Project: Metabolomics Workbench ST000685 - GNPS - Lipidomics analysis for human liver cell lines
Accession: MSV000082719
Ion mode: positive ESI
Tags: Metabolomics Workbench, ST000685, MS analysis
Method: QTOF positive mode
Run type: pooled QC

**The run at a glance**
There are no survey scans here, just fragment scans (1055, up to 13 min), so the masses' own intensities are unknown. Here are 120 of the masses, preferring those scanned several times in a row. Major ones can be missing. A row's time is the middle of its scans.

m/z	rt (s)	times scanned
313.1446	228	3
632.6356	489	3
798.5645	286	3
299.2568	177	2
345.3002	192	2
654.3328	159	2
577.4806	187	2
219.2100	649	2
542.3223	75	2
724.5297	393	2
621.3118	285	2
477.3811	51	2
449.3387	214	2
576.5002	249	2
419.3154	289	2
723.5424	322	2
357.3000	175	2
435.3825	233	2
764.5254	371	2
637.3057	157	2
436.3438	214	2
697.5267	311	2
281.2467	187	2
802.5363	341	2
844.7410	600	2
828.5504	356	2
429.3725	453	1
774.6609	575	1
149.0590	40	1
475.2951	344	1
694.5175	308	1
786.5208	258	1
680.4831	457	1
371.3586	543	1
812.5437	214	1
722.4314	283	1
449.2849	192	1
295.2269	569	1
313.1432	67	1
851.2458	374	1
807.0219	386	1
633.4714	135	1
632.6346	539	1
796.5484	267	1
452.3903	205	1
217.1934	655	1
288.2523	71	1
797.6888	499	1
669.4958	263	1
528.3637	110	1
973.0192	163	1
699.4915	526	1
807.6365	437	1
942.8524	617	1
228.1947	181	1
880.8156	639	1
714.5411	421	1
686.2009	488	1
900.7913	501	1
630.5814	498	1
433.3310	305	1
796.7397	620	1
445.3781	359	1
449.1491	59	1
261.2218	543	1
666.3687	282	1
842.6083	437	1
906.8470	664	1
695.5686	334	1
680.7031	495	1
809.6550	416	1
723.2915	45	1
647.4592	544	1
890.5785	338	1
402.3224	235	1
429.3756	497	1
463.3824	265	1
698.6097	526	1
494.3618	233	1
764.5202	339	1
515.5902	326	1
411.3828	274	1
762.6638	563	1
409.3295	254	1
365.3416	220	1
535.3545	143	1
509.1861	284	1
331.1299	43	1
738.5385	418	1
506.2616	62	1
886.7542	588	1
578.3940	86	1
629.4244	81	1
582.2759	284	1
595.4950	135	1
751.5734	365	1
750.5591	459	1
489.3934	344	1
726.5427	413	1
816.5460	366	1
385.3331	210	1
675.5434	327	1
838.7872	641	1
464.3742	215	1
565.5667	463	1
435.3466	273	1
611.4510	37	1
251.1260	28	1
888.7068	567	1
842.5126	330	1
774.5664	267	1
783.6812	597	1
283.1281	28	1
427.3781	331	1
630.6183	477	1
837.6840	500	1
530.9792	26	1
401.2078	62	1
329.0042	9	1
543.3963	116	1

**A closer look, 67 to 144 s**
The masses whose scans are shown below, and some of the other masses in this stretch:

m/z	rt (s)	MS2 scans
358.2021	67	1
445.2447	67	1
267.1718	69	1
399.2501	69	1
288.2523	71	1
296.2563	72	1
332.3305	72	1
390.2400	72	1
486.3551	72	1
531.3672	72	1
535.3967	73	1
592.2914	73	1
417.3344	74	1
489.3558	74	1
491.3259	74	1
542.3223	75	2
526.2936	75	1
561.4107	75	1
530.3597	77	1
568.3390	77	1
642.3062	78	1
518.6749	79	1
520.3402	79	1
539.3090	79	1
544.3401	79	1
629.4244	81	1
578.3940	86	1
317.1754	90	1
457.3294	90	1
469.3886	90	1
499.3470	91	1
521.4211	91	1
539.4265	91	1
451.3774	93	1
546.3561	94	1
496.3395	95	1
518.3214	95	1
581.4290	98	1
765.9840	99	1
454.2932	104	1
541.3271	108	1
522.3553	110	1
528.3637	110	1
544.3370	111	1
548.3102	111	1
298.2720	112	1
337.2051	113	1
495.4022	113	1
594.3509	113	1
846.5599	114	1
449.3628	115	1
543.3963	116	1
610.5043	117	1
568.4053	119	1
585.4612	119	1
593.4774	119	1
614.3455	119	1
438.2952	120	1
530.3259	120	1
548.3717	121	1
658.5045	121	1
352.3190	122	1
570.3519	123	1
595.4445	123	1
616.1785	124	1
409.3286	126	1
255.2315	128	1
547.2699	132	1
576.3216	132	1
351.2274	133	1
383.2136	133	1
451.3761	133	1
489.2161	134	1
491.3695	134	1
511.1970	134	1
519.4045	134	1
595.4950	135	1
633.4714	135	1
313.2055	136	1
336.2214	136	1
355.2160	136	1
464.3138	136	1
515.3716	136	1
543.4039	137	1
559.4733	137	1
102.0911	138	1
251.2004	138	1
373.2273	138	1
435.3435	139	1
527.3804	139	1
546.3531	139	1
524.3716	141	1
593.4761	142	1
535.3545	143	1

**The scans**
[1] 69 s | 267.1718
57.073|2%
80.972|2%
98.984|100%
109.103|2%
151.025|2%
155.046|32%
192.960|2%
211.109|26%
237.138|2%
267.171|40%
[M+H]+ of C12H27O4P: Tributyl phosphate, CCCCOP(=O)(OCCCC)OCCCC. Estimated probability 0.92.
Peak assignments:
98.984: H4O4P+
155.046: C4H12O4P+
211.109: C8H20O4P+ (piece *OP(=O)(OCCCC)OCCCC)
267.171: C12H28O4P+ precursor
Ranked candidates for C12H27O4P [M+H]+:
Tributyl phosphate, CCCCOP(=O)(OCCCC)OCCCC, p=0.92
none of these, p=0.08

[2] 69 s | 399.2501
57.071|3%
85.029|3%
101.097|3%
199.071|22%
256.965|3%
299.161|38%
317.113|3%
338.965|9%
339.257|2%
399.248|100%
[M+H]+ of C18H39O7P; a weak lead is Tri(butoxyethyl)phosphate, CCCCOCCOP(=O)(OCCOCCCC)OCCOCCCC or something close to it. Estimated probability 0.57.
Peak assignments:
85.029: C4H5O2+
199.071: C6H16O5P+
299.161: C12H28O6P+
399.248: C18H40O7P+ precursor
Ranked candidates for C18H39O7P [M+H]+:
Tri(butoxyethyl)phosphate, CCCCOCCOP(=O)(OCCOCCCC)OCCOCCCC, p=0.13
none of these, p=0.87

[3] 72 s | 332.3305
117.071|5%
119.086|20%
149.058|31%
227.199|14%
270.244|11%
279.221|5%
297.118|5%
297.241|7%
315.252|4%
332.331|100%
Tentative composition C23H42N+. A better scan would help confirm this.

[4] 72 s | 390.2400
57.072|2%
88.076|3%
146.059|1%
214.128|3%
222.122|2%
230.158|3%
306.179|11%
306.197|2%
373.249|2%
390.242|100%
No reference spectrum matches. No confident formula. Small ions: 88.076 C4H10NO+.

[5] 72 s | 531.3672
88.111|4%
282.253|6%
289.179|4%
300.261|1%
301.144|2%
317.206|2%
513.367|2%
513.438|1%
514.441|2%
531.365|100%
Tentative composition C30H52NaO6+.

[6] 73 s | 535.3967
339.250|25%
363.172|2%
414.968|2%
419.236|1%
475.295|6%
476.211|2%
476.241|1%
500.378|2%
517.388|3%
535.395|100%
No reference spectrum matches. Formula candidates: C32H55O6+, score 0.62. If right, neutral C32H54O6, [M+H]+. If C32H55O6+: assigned ions: 517.388 C32H53O5+, 339.250 C20H35O4+.

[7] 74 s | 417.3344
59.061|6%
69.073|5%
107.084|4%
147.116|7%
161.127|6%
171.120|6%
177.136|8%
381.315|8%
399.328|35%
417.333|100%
Tentative composition C27H45O3+. Estimated probability 0.56.
Peak assignments:
147.116: C11H15+
381.315: C27H41O+ (2 H2O lost)
399.328: C27H43O2+ (H2O lost)
417.333: C27H45O3+ precursor
Ranked candidates for C27H44O3 [M+H]+:
7-keto-25-hydroxycholesterol, CC(CCCC(C)(C)O)C1CCC2C3C(=O)C=C4CC(O)CCC4(C)C3CCC12C, p=0.13
none of these, p=0.87

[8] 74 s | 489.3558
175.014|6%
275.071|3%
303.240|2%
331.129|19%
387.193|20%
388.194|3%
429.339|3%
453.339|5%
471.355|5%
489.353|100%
Tentative composition C28H50NaO5+. This ion alone may not settle the call.

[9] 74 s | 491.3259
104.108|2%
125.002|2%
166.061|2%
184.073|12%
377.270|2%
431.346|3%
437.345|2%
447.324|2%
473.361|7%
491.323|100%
Tentatively the lipid SM 19:2;O2 (C24H47N2O6P, [M+H]+). Estimated probability 0.68.
Peak assignments:
104.108: C5H14NO+
166.061: C5H13NO3P+
184.073: C5H15NO4P+
491.323: C24H48N2O6P+ precursor

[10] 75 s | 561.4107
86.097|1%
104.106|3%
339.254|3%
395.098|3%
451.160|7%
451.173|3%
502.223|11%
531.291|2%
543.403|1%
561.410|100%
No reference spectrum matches. No confident formula. Small ions: 104.106 C5H14NO+, 86.097 C5H12N+. Possible markers: 104.106 (choline).

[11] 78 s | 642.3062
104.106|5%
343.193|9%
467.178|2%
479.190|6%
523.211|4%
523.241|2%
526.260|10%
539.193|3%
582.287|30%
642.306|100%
[2M+NH4]+ of C19H20O4; a weak lead is Benzyl butyl phthalate, CCCCOC(=O)c1ccccc1C(=O)OCc1ccccc1 or something close to it. This ion alone may not settle the call. Estimated probability 0.54.
Peak assignments:
104.106: C5H14NO+
343.193: C24H25NO+•
479.190: C27H29NO7+•
523.211: C33H31O6+
526.260: C33H36NO5+
539.193: C32H29NO7+•
582.287: C36H40NO6+ (C2H4O2 lost)
642.306: C38H44NO8+ precursor

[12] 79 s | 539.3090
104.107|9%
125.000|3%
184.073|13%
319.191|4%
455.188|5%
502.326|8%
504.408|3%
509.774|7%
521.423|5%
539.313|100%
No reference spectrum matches. No confident formula. Small ions: 104.107 C5H14NO+. Possible markers: 104.107 (choline).

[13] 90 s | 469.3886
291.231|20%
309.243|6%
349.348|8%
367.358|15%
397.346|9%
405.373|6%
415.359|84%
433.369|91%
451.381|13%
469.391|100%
Ion C28H53O5+, likely [M+H]+ of C28H52O5; structure open. Estimated probability 0.86.
Peak assignments:
309.243: C19H33O3+
349.348: C24H45O+
367.358: C24H47O2+
397.346: C28H45O+
405.373: C27H49O2+ (CH2O2 + H2O lost)
415.359: C28H47O2+ (3 H2O lost)
433.369: C28H49O3+ (2 H2O lost)
469.391: C28H53O5+ precursor

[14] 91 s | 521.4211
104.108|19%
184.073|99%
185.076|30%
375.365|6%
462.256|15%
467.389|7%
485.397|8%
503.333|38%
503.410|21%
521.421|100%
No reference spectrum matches. No confident formula. Losses from the precursor: H2O to 503.410. Small ions: 104.108 C5H14NO+. Possible markers: 104.108 (choline).

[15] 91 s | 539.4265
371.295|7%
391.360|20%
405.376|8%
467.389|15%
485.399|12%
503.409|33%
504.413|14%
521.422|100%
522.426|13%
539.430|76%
Tentative composition C32H59O6+. Estimated probability 0.77.
Peak assignments:
467.389: C32H51O2+
485.399: C32H53O3+ (3 H2O lost)
503.409: C32H55O4+ (2 H2O lost)
521.422: C32H57O5+ (H2O lost)
539.430: C32H59O6+ precursor
Ranked candidates for C32H58O6 [M+H]+:
13,20-dioxodotriacontanedioic acid, O=C(O)CCCCCCCCCCCC(=O)CCCCCCC(=O)CCCCCCCCCCCC(=O)O, p=0.10
none of these, p=0.90

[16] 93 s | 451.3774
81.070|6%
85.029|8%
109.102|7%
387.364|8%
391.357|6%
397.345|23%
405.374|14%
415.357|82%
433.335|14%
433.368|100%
Elutes with scan 13, and together they fit one molecule, C28H52O5, as [M+H]+ there and [M+H-H2O]+ here. That would make the ion C28H51O4+.
Peak assignments:
81.070: C6H9+
85.029: C4H5O2+
109.102: C8H13+
387.364: C27H47O+ (CH2O2 + H2O lost)
391.357: C26H47O2+ (C2H4O2 lost)
397.345: C28H45O+ (3 H2O lost)
405.374: C27H49O2+ (CH2O2 lost)
415.357: C28H47O2+ (2 H2O lost)
433.368: C28H49O3+ (H2O lost)

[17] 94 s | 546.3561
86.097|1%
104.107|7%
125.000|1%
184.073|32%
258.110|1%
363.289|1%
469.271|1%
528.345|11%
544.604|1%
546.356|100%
Fragments are those of a lysophosphatidylcholine. Mass fits LPC 20:3, C28H52NO7P, as [M+H]+. Double-bond position and branching are not determined.
Peak assignments:
104.107: C5H14NO+
125.000: C2H6O4P+
184.073: C5H15NO4P+
528.345: C28H51NO6P+ (H2O lost)
546.356: C28H53NO7P+ precursor

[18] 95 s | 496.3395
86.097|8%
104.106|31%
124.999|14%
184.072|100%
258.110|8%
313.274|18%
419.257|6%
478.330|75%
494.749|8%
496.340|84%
[M+H]+ of LPC 16:0, C24H50NO7P (rule-based lipid annotation). Branching and the place of the chain on the backbone are not determined.
Peak assignments:
86.097: C5H12N+
104.106: C5H14NO+
124.999: C2H6O4P+
184.072: C5H15NO4P+
258.110: C8H21NO6P+
313.274: C19H37O3+
419.257: C21H40O6P+
478.330: C24H49NO6P+ (H2O lost)
496.340: C24H51NO7P+ precursor

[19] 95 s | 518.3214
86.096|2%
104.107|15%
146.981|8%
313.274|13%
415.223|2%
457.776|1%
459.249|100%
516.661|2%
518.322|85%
Comes out with scan 18, and together they fit one molecule, C24H50NO7P, as [M+H]+ there and [M+Na]+ here. LPC 16:0, C24H50NO7P, [M+Na]+ (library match). Branching and the place of the chain on the backbone are not determined.
Peak assignments:
86.096: C5H12N+
104.107: C5H14NO+
146.981: C2H5NaO4P+
313.274: C19H37O3+
459.249: C21H41NaO7P+ (C3H9N lost)
518.322: C24H50NNaO7P+ precursor

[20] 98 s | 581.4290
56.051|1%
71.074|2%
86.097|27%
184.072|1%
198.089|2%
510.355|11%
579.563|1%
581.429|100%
Ion C29H62N2O7P+, likely [M]+ of C29H62N2O7P; structure open. Estimated probability 0.75.
Peak assignments:
86.097: C5H12N+
198.089: C6H17NO4P+
510.355: C25H53NO7P+ (C4H9N lost)
581.429: C29H62N2O7P+ precursor
Ranked candidates for C29H62N2O7P [M]+:
CCCCCCCCCCCCCCCCCCNC(=O)OCC(COP(=O)(OC)OCC[N+](C)(C)C)OC (in silico), p=0.15
none of these, p=0.85

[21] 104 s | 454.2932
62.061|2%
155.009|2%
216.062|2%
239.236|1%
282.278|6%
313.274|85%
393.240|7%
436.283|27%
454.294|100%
LPE 16:0, C21H44NO7P, [M+H]+; lysophosphatidylethanolamine by its class-specific fragments. The spectrum gives chain length, not branching or attachment site.
Peak assignments:
282.278: C18H36NO+
313.274: C19H37O3+
393.240: C19H38O6P+ (C2H7NO lost)
436.283: C21H43NO6P+ (H2O lost)
454.294: C21H45NO7P+ precursor

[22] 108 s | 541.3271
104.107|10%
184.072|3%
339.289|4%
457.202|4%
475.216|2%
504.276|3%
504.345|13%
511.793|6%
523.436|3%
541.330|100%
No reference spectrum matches. No confident formula. Small ions: 104.107 C5H14NO+. Possible markers: 104.107 (choline).

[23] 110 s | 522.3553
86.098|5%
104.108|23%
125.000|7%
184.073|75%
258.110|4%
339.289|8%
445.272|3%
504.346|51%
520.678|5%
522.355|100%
lysophosphatidylcholine; LPC 18:1; C26H52NO7P; [M+H]+.
Peak assignments:
86.098: C5H12N+
104.108: C5H14NO+
125.000: C2H6O4P+
184.073: C5H15NO4P+
258.110: C8H21NO6P+
339.289: C21H39O3+
445.272: C23H42O6P+
504.346: C26H51NO6P+ (H2O lost)
522.355: C26H53NO7P+ precursor

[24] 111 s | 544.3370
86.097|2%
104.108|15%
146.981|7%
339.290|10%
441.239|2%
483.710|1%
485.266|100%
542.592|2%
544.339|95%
Elutes with scan 23, and together they fit one molecule, C26H52NO7P, as [M+H]+ there and [M+Na]+ here. So this ion is probably C26H52NNaO7P+.
Peak assignments:
104.108: C5H14NO+
146.981: C2H5NaO4P+
339.290: C21H39O3+
485.266: C23H43NaO7P+ (C3H9N lost)
544.339: C26H52NNaO7P+ precursor

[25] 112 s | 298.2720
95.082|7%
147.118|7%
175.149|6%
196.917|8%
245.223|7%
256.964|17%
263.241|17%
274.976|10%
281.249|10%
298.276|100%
The ion is C18H36NO2+. A better scan would help confirm this.

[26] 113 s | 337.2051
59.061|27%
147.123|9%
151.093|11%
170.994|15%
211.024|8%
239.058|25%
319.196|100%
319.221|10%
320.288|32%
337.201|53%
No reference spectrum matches. No confident formula. Small ions: 147.123 C5H15N4O+, 59.061 C2H7N2+.

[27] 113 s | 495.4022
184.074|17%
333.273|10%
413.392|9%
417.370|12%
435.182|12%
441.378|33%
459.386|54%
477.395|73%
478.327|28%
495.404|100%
Ion C30H55O5+, likely [M+H]+ of C30H54O5; structure open. Estimated probability 0.77.
Peak assignments:
417.370: C28H49O2+ (C2H6O3 lost)
459.386: C30H51O3+ (2 H2O lost)
477.395: C30H53O4+ (H2O lost)
495.404: C30H55O5+ precursor

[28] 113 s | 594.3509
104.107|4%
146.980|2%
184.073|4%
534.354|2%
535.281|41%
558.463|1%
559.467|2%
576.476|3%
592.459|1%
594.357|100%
Probably LPC 22:4, C30H54NO7P, as [M+Na]+. Estimated probability 0.88.
Peak assignments:
104.107: C5H14NO+
535.281: C27H45NaO7P+ (C3H9N lost)
594.357: C30H54NNaO7P+ precursor

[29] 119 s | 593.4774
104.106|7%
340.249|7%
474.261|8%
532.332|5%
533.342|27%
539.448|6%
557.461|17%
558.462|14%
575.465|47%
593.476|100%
The ion is C36H65O6+. This ion alone may not settle the call.

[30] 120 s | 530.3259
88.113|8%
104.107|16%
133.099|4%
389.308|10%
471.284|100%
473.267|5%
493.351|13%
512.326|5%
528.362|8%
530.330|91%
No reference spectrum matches. No confident formula. Small ions: 104.107 C5H14NO+, 88.113 C5H14N+. Possible markers: 104.107 (choline).

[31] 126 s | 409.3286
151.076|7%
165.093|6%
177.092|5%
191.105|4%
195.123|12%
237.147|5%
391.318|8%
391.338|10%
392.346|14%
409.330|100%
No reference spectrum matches. No confident formula. Losses from the precursor: H2O to 391.318.

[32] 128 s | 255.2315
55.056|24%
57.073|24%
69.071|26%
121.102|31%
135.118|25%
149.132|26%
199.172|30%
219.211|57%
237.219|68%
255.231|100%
Ion C16H31O2+, likely [M+H]+ of C16H30O2; structure open.

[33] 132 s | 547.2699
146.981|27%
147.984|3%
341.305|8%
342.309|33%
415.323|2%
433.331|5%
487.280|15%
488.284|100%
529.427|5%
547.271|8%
Tentative composition C25H45N2O7P2+. This ion alone may not settle the call.

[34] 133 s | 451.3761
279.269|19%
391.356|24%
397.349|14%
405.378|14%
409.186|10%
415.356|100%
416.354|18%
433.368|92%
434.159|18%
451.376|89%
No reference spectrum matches. Formula candidates: C28H51O4+, score 0.72. If right, neutral C28H50O4, [M+H]+. If C28H51O4+: fragment formulas: 433.368 C28H49O3+, 415.356 C28H47O2+, 391.356 C26H47O2+, 279.269 C19H35O+. Losses from the precursor: C2H4O2 to 391.356.

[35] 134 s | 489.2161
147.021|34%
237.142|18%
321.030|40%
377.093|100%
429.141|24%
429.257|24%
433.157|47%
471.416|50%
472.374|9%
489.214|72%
Tentative composition C23H39O7P2+. This ion alone may not settle the call. Estimated probability 0.62.
Peak assignments:
147.021: C5H8O3P+
321.030: C11H15O7P2+
377.093: C15H23O7P2+
433.157: C19H31O7P2+ (C4H8 lost)
489.214: C23H39O7P2+ precursor

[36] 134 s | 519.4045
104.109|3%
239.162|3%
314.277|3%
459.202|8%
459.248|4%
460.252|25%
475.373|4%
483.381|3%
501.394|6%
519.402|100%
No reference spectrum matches. No confident formula. Losses from the precursor: H2O to 501.394, 2 H2O to 483.381.

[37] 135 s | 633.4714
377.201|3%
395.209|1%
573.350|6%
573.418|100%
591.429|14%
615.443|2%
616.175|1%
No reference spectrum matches. Formula candidates: C38H65O7+, score 0.38.

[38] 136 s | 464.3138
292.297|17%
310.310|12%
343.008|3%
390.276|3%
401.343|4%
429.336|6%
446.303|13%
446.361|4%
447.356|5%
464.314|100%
Probably LPE O-18:2, C23H46NO6P, as [M+H]+. A better scan would help confirm this. Estimated probability 0.77.
Peak assignments:
292.297: C20H38N+
310.310: C20H40NO+
390.276: C20H41NO4P+ (C3H6O2 lost)
446.303: C23H45NO5P+ (H2O lost)
464.314: C23H47NO6P+ precursor

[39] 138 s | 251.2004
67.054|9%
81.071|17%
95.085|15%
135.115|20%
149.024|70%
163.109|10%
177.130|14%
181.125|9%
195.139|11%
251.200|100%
Tentative composition C16H27O2+. A better scan would help confirm this.

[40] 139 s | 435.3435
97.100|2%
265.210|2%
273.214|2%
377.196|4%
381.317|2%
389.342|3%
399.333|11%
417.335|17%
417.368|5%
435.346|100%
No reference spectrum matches. No confident formula. Small ions: 97.100 C7H13+.

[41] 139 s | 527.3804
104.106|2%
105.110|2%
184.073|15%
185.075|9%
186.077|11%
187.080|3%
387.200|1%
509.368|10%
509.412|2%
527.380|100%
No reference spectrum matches. No confident formula. Losses from the precursor: H2O to 509.368. Small ions: 104.106 C5H14NO+.

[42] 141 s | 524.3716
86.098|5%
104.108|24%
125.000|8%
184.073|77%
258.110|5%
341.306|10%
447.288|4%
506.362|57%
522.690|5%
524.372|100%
Lipid: LPC 18:0 (C26H54NO7P, [M+H]+).
Peak assignments:
104.108: C5H14NO+
125.000: C2H6O4P+
184.073: C5H15NO4P+
341.306: C21H41O3+
447.288: C23H44O6P+
506.362: C26H53NO6P+ (H2O lost)
524.372: C26H55NO7P+ precursor

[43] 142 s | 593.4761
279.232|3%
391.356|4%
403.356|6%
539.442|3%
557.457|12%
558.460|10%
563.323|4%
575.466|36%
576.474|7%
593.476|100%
The ion is C36H65O6+. Estimated probability 0.94.
Peak assignments:
279.232: C18H31O2+
391.356: C26H47O2+
403.356: C27H47O2+
539.442: C36H59O3+ (3 H2O lost)
557.457: C36H61O4+ (2 H2O lost)
558.460: C36H62O4+•
575.466: C36H63O5+ (H2O lost)
576.474: C36H64O5+•
593.476: C36H65O6+ precursor

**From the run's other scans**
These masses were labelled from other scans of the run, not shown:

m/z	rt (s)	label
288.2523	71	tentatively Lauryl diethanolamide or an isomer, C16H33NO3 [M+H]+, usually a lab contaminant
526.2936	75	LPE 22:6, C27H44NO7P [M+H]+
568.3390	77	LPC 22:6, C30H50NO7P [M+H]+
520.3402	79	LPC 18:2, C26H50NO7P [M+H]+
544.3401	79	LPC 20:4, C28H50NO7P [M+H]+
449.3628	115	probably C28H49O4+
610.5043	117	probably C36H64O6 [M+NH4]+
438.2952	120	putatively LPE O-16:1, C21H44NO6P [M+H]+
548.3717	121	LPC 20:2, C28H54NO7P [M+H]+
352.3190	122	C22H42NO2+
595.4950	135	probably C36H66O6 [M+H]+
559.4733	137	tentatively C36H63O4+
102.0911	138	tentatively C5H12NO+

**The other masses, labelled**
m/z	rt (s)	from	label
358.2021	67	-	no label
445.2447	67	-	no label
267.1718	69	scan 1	Tributyl phosphate, C12H27O4P [M+H]+, usually a lab contaminant
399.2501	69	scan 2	tentatively Tri(butoxyethyl)phosphate or an isomer, C18H39O7P [M+H]+, usually a lab contaminant
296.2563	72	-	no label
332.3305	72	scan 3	tentatively C23H42N+
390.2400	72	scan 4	no label
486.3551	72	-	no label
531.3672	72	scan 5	tentatively C30H52NaO6+
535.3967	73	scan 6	no label
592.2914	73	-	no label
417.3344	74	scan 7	tentatively C27H45O3+
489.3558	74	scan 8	tentatively C28H50NaO5+
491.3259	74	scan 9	tentatively SM 19:2;O2, C24H47N2O6P [M+H]+
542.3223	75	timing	probably [M+Na]+ of the molecule that gives 520.3402 (LPC 18:2)
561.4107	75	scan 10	no label
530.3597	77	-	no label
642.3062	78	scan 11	tentatively Benzyl butyl phthalate or an isomer, C19H20O4 [2M+NH4]+, usually a lab contaminant
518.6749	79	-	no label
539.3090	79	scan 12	no label
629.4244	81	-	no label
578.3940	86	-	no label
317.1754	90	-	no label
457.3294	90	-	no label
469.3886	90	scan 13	probably C28H52O5 [M+H]+
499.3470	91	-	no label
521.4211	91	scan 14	no label
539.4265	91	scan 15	tentatively C32H59O6+
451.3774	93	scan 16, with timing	probably [M+H-H2O]+ of the molecule that gives 469.3886 (C28H52O5)
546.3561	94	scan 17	LPC 20:3, C28H52NO7P [M+H]+
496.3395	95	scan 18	LPC 16:0, C24H50NO7P [M+H]+
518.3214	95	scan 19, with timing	probably [M+Na]+ of the molecule that gives 496.3395 (LPC 16:0)
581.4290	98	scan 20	probably C29H62N2O7P [M]+
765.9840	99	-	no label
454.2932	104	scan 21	LPE 16:0, C21H44NO7P [M+H]+
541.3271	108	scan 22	no label
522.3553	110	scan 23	LPC 18:1, C26H52NO7P [M+H]+
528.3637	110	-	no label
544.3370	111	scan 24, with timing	probably [M+Na]+ of the molecule that gives 522.3553 (LPC 18:1)
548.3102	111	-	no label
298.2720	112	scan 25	probably C18H36NO2+
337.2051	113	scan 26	no label
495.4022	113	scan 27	probably C30H54O5 [M+H]+
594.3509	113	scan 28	likely LPC 22:4, C30H54NO7P [M+Na]+
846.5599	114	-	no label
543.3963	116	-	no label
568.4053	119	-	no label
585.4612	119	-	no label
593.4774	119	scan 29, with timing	probably [M+H]+ of the molecule that gives 610.5043 (C36H64O6)
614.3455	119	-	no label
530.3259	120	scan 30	no label
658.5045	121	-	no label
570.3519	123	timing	probably [M+Na]+ of the molecule that gives 548.3717 (LPC 20:2)
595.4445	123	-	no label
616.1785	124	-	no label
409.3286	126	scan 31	no label
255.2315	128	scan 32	probably C16H30O2 [M+H]+
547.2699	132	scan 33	tentatively C25H45N2O7P2+
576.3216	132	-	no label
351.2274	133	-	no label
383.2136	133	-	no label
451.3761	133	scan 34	no label
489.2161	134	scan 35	tentatively C23H39O7P2+
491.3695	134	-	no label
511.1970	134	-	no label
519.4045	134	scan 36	no label
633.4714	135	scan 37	no label
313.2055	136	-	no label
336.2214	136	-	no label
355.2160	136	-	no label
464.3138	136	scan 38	likely LPE O-18:2, C23H46NO6P [M+H]+
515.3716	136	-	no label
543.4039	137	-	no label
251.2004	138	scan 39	tentatively C16H27O2+
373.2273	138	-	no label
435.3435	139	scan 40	no label
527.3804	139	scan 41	no label
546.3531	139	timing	probably [M+Na]+ of the molecule that gives 524.3716 (LPC 18:0)
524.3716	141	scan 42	LPC 18:0, C26H54NO7P [M+H]+
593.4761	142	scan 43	C36H65O6+
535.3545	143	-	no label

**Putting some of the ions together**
- At 79 s, 2 masses probably come from one molecule, LPC 18:2 (C26H50NO7P): 520.3402 [M+H]+ and 542.3223 [M+Na]+.
- At 90 s, 2 masses probably come from one molecule, C28H52O5: 469.3886 [M+H]+ and 451.3774 [M+H-H2O]+.
- At 95 s, 2 masses probably come from one molecule, LPC 16:0 (C24H50NO7P): 496.3395 [M+H]+ and 518.3214 [M+Na]+.
- At 110 s, 2 masses probably come from one molecule, LPC 18:1 (C26H52NO7P): 522.3553 [M+H]+ and 544.3370 [M+Na]+.
- At 117 s, 2 masses probably come from one molecule, C36H64O6: 610.5043 [M+NH4]+ and 593.4774 [M+H]+.
- At 121 s, 2 masses probably come from one molecule, LPC 20:2 (C28H54NO7P): 548.3717 [M+H]+ and 570.3519 [M+Na]+.
- At 141 s, 2 masses probably come from one molecule, LPC 18:0 (C26H54NO7P): 524.3716 [M+H]+ and 546.3531 [M+Na]+.